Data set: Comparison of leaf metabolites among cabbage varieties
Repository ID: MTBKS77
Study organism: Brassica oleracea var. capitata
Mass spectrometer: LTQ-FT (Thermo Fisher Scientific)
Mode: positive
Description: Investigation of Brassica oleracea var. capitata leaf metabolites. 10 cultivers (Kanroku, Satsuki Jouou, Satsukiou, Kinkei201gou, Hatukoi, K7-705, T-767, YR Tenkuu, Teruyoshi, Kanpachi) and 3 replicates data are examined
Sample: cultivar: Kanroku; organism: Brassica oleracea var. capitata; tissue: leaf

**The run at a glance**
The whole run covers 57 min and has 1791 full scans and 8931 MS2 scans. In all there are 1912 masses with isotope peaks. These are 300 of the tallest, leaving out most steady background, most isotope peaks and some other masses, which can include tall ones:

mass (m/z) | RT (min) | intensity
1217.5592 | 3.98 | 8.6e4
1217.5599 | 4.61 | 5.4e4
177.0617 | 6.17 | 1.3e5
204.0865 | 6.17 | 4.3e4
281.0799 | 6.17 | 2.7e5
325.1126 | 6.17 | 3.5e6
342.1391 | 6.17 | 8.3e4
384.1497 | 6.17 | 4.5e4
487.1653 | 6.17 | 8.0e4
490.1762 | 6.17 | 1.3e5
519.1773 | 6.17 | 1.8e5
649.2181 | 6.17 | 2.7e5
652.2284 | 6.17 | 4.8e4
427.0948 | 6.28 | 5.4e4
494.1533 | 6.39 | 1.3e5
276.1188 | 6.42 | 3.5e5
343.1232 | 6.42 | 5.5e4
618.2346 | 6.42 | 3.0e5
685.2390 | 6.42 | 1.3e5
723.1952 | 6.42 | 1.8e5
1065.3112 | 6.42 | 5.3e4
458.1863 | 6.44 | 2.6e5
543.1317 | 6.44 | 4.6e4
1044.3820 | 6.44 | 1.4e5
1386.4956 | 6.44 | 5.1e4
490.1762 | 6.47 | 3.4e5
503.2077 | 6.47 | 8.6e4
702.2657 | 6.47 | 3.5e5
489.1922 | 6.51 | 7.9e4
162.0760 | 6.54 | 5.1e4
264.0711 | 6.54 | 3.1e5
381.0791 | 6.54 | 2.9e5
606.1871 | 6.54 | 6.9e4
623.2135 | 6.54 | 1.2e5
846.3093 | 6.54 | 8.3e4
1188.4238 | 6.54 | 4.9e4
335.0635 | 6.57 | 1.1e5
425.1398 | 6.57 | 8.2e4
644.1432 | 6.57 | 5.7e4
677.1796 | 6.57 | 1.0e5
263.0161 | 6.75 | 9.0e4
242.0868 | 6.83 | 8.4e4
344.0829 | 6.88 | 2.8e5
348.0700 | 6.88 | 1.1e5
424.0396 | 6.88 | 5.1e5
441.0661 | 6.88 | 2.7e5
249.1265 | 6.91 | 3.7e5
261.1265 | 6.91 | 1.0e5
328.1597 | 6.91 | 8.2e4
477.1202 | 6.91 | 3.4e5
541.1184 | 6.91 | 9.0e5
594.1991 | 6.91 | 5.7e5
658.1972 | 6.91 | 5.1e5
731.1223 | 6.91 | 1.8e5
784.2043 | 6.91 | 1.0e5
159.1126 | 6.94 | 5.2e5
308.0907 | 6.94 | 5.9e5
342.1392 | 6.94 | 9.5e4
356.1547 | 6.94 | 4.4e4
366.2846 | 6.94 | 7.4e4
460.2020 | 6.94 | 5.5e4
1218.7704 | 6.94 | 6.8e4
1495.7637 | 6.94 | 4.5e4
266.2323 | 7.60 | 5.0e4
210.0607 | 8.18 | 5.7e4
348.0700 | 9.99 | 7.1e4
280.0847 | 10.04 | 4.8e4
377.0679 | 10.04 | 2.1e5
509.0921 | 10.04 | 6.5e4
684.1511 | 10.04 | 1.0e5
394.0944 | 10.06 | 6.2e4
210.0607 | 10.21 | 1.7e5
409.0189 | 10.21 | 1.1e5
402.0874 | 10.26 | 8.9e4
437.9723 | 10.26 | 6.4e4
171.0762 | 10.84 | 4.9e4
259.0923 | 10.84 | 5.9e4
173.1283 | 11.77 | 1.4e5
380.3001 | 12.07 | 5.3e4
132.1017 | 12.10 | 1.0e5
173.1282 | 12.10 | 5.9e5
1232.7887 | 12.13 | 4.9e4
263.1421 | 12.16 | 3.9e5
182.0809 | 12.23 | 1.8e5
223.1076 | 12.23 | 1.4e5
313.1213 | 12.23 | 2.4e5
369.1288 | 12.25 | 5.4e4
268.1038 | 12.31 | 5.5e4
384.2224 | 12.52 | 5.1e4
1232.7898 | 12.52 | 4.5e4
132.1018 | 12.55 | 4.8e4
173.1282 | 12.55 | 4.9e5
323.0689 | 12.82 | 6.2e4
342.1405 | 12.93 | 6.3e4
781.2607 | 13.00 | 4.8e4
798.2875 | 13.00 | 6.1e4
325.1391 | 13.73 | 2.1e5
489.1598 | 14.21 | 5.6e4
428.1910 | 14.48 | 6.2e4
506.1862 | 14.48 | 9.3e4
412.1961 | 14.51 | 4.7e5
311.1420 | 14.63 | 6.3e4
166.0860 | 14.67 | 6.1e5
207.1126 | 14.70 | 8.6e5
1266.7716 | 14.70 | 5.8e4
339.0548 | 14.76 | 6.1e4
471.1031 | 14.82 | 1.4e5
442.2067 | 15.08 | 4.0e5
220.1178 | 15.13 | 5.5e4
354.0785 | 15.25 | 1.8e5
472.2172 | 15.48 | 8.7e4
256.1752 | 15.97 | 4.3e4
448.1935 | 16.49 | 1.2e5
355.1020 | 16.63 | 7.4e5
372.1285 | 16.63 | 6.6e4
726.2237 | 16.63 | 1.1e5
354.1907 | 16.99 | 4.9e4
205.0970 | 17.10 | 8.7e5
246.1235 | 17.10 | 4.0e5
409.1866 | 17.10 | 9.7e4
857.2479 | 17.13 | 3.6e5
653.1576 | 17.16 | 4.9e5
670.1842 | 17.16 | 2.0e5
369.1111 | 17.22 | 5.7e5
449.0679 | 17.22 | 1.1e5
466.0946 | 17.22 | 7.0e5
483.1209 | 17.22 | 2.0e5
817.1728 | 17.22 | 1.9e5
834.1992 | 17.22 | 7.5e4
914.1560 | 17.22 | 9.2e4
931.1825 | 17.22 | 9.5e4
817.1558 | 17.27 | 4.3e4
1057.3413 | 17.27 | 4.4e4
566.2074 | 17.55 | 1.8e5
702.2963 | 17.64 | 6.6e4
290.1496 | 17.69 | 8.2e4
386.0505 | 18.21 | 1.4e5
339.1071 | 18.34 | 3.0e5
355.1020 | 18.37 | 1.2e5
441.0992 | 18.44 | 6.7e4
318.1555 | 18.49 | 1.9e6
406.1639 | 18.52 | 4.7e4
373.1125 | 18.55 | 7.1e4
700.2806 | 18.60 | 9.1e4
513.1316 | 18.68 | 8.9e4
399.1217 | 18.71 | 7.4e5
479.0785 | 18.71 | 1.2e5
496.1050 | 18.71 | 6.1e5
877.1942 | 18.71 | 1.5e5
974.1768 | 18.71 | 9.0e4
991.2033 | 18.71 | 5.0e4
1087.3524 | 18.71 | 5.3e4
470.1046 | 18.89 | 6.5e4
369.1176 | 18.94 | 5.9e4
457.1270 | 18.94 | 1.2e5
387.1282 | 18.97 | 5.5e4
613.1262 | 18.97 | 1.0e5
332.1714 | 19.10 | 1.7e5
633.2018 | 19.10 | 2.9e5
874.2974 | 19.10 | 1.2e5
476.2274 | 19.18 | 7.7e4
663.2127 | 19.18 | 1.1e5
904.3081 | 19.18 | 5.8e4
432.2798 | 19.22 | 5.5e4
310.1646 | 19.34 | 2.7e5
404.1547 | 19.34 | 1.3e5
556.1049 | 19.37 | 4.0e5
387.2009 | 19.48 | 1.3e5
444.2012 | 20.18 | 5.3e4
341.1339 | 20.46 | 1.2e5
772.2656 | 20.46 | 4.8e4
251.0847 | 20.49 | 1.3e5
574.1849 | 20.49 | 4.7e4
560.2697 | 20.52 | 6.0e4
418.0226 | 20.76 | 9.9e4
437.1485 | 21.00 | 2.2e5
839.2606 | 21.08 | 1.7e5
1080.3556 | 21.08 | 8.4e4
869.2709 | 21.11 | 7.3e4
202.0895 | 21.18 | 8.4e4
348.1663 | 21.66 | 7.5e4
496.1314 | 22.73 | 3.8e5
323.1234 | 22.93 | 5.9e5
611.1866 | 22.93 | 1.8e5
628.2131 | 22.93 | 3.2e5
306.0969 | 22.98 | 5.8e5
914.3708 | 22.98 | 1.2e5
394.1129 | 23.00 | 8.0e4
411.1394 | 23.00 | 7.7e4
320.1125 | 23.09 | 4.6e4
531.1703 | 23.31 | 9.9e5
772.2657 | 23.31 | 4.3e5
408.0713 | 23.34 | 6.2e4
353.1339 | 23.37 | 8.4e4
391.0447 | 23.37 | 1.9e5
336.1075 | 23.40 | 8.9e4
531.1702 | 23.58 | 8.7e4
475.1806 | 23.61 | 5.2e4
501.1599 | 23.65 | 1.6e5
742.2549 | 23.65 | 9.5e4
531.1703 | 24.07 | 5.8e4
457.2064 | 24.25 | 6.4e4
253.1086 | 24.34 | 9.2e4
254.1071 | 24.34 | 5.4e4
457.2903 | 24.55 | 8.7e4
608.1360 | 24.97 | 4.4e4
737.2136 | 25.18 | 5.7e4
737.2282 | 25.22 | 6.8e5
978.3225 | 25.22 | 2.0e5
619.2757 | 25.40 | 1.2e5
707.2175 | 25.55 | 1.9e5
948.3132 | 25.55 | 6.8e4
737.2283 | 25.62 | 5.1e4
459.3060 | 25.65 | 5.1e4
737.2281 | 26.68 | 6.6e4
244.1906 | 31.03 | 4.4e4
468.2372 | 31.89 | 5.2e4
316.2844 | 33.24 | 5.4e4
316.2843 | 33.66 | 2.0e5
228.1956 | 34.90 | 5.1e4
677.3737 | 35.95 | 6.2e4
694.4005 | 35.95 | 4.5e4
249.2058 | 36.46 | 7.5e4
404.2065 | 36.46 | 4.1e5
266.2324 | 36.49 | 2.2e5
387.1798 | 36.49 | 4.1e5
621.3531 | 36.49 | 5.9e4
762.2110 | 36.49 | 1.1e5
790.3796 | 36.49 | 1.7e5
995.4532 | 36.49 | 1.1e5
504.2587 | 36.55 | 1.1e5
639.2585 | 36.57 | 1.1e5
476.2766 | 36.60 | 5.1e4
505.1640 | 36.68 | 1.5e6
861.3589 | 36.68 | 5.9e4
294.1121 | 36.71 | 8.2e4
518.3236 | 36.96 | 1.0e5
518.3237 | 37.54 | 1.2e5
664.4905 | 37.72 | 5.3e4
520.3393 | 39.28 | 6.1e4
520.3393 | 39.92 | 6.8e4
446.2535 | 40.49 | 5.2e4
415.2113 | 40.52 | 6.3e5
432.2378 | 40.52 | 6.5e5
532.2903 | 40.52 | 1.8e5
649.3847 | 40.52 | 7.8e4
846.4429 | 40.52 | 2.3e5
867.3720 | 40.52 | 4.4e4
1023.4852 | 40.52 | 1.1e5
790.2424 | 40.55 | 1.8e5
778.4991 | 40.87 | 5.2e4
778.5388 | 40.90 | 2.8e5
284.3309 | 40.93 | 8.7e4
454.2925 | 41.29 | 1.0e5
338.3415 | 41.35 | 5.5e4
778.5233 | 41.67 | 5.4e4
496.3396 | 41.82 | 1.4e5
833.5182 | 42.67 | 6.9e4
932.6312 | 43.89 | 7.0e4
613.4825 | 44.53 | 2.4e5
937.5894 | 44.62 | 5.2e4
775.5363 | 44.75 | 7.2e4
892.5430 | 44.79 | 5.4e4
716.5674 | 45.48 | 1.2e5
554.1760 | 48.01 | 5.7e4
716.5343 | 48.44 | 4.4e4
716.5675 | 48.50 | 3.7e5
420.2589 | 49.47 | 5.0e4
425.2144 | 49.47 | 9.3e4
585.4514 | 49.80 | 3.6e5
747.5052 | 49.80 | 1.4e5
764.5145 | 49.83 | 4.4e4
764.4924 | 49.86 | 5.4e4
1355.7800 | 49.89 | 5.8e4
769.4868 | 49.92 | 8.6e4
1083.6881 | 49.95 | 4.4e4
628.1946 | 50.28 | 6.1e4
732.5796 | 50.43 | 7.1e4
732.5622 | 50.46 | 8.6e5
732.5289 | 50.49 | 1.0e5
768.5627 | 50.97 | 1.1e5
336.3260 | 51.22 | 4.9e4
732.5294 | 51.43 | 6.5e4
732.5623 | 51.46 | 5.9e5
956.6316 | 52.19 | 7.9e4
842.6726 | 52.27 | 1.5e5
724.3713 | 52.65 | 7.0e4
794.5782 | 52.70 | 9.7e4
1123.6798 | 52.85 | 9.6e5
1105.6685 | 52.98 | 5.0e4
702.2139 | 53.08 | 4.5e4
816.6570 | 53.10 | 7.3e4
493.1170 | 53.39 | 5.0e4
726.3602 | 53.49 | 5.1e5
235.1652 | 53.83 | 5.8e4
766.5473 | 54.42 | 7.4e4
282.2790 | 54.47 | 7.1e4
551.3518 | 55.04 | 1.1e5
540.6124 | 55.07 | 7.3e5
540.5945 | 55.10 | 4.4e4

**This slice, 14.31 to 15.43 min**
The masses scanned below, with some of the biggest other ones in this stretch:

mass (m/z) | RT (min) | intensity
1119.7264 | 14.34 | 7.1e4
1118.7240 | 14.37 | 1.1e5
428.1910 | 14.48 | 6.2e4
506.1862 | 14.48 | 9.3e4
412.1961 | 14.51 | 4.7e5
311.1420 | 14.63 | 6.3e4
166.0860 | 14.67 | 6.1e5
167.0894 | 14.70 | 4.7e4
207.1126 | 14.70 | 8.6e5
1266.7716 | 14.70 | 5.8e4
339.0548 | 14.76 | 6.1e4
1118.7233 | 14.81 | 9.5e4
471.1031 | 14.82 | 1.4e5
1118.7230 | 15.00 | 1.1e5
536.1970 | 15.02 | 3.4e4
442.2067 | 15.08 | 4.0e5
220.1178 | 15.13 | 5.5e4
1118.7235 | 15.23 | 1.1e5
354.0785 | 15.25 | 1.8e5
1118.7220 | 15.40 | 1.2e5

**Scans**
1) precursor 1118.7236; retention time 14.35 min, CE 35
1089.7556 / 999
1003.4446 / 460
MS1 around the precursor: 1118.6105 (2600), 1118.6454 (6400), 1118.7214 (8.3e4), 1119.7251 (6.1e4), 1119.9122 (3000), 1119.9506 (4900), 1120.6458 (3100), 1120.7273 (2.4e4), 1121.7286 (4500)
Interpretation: Tentative composition C60H96N9O11+. A better scan would help confirm this. Some main peaks are unassigned, so the spectrum may be mixed.

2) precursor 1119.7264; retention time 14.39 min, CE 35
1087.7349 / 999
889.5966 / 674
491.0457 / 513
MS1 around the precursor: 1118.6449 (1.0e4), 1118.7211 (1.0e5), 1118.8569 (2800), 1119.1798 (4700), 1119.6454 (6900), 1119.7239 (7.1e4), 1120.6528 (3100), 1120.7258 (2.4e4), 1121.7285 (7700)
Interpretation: Tentative composition C60H96N9O11+. What was isolated is the M+1 isotope of that ion.

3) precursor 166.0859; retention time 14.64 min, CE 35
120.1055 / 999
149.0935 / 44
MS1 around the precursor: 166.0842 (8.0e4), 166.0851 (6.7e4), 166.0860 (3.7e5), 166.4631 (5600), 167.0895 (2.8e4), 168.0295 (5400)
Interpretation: The ion is C9H12NO2+. Some main peaks are unassigned, so the spectrum may be mixed.

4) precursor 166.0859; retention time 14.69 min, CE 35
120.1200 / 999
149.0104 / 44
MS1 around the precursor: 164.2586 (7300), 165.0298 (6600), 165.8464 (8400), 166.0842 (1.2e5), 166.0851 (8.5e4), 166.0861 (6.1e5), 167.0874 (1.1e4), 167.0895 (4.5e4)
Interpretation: Tentative composition C9H12NO2+. A better scan would help confirm this. Some main peaks are unassigned, so the spectrum may be mixed.

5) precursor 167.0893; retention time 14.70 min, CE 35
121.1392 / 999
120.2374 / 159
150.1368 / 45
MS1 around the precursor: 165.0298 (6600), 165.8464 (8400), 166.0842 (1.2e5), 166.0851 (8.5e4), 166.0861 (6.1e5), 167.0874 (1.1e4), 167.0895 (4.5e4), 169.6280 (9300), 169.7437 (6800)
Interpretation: Tentative composition C9H12NO2+. What was isolated is the M+1 isotope of that ion.

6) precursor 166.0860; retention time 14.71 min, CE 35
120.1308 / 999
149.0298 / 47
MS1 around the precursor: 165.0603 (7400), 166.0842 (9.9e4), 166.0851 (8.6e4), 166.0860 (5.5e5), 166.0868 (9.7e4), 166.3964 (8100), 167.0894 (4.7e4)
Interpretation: Tentative composition C9H12NO2+. A better scan would help confirm this. Some main peaks are unassigned, so the spectrum may be mixed.

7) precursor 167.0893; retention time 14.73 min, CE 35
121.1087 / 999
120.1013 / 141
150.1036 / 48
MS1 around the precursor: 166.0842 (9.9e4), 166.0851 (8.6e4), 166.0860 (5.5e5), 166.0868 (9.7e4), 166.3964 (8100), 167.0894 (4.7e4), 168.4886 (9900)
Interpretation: Tentative composition C9H12NO2+. What was isolated is the M+1 isotope of that ion.

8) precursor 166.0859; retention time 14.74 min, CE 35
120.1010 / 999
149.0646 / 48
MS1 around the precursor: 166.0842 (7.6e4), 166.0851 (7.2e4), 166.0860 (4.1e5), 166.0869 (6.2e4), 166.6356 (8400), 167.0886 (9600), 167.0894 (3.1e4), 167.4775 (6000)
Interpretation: The ion is C9H12NO2+. A better scan would help confirm this. Some main peaks are unassigned, so the spectrum may be mixed.

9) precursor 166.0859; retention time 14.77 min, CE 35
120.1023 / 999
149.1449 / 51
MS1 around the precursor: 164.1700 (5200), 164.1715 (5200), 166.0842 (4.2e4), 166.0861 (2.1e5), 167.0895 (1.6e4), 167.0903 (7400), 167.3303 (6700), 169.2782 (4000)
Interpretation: The ion is C9H12NO2+. A better scan would help confirm this. Some main peaks are unassigned, so the spectrum may be mixed.

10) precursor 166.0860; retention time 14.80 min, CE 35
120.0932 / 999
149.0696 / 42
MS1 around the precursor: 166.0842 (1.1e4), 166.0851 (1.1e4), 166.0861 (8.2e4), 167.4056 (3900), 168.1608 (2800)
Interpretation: Tentative composition C9H12NO2+. A better scan would help confirm this.

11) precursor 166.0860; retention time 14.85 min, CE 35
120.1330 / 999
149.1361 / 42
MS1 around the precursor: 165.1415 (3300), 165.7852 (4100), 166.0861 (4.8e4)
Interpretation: Tentative composition C9H12NO2+. A better scan would help confirm this. Some main peaks are unassigned, so the spectrum may be mixed.

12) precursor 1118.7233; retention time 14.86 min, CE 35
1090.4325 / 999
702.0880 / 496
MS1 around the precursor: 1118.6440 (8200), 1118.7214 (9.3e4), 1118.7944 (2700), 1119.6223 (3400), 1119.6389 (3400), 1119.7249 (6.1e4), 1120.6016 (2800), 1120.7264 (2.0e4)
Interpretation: Tentative composition C60H96N9O11+. This ion alone may not settle the call. Some main peaks are unassigned, so the spectrum may be mixed.

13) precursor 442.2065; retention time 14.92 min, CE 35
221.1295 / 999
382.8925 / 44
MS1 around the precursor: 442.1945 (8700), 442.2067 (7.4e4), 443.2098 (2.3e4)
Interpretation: Reads as siloxane background ion. A better scan would help confirm this.

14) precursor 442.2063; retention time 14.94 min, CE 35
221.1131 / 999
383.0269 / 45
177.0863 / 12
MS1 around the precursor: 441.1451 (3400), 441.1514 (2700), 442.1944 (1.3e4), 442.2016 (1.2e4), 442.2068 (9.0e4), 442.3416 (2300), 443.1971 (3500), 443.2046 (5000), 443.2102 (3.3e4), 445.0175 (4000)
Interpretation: Reads as siloxane background ion. A better scan would help confirm this.

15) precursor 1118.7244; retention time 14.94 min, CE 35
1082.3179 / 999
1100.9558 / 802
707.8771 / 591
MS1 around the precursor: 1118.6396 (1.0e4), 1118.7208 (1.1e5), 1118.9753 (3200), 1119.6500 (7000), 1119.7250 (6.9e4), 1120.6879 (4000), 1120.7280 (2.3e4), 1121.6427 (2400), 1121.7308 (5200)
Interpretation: Tentative composition C60H96N9O11+. This ion alone may not settle the call. Some main peaks are unassigned, so the spectrum may be mixed.

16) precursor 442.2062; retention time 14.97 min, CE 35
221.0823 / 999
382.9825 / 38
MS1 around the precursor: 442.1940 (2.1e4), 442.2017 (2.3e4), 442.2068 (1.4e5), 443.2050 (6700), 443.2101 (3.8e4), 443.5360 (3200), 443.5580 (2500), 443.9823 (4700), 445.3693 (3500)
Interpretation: Reads as siloxane background ion. A better scan would help confirm this.

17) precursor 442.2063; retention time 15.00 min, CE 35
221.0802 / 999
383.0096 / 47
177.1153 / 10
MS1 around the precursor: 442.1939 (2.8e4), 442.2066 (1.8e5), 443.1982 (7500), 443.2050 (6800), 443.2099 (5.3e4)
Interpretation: Reads as siloxane background ion. A better scan would help confirm this.

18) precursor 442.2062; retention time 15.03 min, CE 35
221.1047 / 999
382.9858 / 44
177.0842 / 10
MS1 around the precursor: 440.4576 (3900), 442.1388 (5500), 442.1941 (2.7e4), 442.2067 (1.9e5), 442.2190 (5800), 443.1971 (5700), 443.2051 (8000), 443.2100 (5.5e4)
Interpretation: Reads as siloxane background ion. A better scan would help confirm this.

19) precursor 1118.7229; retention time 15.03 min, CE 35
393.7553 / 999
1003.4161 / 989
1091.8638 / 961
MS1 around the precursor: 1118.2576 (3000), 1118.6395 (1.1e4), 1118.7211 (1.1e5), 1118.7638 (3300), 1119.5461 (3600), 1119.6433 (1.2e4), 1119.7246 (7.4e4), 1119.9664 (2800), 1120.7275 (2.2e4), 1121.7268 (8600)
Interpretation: Tentative composition C60H96N9O11+. This ion alone may not settle the call. Some main peaks are unassigned, so the spectrum may be mixed.

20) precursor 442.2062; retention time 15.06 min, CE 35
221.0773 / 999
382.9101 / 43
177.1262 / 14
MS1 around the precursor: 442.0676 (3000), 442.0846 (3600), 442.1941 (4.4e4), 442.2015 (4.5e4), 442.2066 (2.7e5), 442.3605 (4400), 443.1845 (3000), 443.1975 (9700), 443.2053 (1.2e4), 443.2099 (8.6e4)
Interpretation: Reads as siloxane background ion. A better scan would help confirm this.

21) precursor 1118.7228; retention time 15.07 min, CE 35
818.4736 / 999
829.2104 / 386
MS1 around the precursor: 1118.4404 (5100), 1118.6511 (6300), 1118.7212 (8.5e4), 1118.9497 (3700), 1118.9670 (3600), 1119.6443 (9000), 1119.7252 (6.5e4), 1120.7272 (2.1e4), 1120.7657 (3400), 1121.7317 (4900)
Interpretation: Tentative composition C60H96N9O11+. This ion alone may not settle the call.

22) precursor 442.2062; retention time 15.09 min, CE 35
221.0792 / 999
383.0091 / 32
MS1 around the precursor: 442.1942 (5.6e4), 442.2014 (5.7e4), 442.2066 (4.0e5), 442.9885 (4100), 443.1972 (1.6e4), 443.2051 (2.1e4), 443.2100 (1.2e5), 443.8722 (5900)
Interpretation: Reads as siloxane background ion. A better scan would help confirm this.

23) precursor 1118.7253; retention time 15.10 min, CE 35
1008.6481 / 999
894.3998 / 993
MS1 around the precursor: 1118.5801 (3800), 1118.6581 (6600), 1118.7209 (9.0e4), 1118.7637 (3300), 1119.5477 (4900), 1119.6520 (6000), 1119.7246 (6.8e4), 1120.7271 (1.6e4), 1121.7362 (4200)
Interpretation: Tentative composition C60H96N9O11+. This ion alone may not settle the call.

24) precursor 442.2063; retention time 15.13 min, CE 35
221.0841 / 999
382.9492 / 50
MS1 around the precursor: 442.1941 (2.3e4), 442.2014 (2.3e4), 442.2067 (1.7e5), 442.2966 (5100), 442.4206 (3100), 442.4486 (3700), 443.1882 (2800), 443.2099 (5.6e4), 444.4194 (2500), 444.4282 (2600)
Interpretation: Reads as siloxane background ion.

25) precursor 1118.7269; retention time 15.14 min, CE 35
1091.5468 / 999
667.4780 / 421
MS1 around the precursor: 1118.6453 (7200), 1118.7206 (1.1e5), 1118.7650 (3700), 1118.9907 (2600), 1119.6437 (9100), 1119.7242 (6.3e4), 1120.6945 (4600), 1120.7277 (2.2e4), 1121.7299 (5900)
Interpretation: Tentative composition C60H96N9O11+. This ion alone may not settle the call. Some main peaks are unassigned, so the spectrum may be mixed.

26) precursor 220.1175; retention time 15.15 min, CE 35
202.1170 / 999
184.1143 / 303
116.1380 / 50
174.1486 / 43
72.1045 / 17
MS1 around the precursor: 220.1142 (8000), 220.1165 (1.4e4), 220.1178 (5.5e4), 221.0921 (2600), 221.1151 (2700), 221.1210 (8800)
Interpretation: The ion is C9H18NO5+. A better scan would help confirm this. Some main peaks are unassigned, so the spectrum may be mixed.

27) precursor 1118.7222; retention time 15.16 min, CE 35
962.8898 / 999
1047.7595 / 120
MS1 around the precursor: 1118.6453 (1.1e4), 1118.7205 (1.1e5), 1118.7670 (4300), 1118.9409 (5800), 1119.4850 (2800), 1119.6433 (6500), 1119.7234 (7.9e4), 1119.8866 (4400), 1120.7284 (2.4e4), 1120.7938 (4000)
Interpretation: Tentative composition C60H96N9O11+. This ion alone may not settle the call. Some main peaks are unassigned, so the spectrum may be mixed.

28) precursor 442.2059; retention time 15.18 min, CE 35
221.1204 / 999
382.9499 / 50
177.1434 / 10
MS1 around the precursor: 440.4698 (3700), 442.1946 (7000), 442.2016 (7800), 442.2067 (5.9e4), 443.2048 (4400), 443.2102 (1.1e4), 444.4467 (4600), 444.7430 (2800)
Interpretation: Reads as siloxane background ion. A better scan would help confirm this.

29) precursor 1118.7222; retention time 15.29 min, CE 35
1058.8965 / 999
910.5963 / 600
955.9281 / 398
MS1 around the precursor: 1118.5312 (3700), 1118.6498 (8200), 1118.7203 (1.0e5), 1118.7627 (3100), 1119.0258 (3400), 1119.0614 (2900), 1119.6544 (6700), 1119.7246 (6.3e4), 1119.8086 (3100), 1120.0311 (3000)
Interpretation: Tentative composition C60H96N9O11+. This ion alone may not settle the call. Some main peaks are unassigned, so the spectrum may be mixed.

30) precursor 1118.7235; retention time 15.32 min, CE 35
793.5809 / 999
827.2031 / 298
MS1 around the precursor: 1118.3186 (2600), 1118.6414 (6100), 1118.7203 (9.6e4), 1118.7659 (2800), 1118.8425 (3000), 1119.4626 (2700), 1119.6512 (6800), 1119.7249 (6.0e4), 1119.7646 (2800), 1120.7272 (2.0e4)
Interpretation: Tentative composition C60H96N9O11+. This ion alone may not settle the call.

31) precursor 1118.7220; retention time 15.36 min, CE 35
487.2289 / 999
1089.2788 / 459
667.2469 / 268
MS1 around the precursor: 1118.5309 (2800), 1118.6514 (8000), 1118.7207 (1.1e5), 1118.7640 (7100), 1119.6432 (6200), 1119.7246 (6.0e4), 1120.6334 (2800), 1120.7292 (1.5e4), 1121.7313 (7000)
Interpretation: Tentatively Aureobasidin A, CCC(C)C1NC(=O)C2CCCN2C(=O)C(Cc2ccccc2)N(C)C(=O)C(Cc2ccccc2)NC(=O)C(C(C)C)N(C)C(=O)C(C(C)CC)OC(=O)C(C(C)(C)O)N(C)C(=O)C(CC(C)C)NC(=O)C(C(C)C)N(C)C1=O or a related isomer (C60H92N8O11, [M+NH4]+). This ion alone may not settle the call.
Assigned peaks: 667.2469 = C30H35N8O10+

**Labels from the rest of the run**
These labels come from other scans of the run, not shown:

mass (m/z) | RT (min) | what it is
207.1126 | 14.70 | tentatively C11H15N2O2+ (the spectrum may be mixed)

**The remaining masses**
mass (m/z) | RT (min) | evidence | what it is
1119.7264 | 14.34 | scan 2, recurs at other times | perhaps an isotope peak of C60H96N9O11+ (perhaps background, or a peak's tail)
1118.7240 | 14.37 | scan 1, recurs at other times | tentatively C60H96N9O11+ (the spectrum may be mixed) (perhaps background, or a peak's tail)
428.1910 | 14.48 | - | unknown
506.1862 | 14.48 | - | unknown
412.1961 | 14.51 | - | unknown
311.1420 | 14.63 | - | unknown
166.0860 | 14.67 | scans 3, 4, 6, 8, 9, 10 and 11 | probably C9H12NO2+ (the spectrum may be mixed)
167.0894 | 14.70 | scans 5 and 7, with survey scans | probably an isotope peak of 166.0860
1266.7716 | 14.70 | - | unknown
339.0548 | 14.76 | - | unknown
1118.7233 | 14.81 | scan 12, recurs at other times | tentatively C60H96N9O11+ (the spectrum may be mixed) (perhaps background, or a peak's tail)
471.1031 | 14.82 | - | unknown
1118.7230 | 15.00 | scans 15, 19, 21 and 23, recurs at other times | tentatively C60H96N9O11+ (the spectrum may be mixed) (perhaps background, or a peak's tail)
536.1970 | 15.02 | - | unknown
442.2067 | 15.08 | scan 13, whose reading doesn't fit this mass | unknown
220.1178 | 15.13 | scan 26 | probably C9H18NO5+ (the spectrum may be mixed)
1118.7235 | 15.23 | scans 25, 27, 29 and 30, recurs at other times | tentatively C60H96N9O11+ (the spectrum may be mixed) (perhaps background, or a peak's tail)
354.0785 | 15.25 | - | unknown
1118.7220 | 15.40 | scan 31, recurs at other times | tentatively Aureobasidin A or an isomer, C60H92N8O11 [M+NH4]+ (perhaps background, or a peak's tail)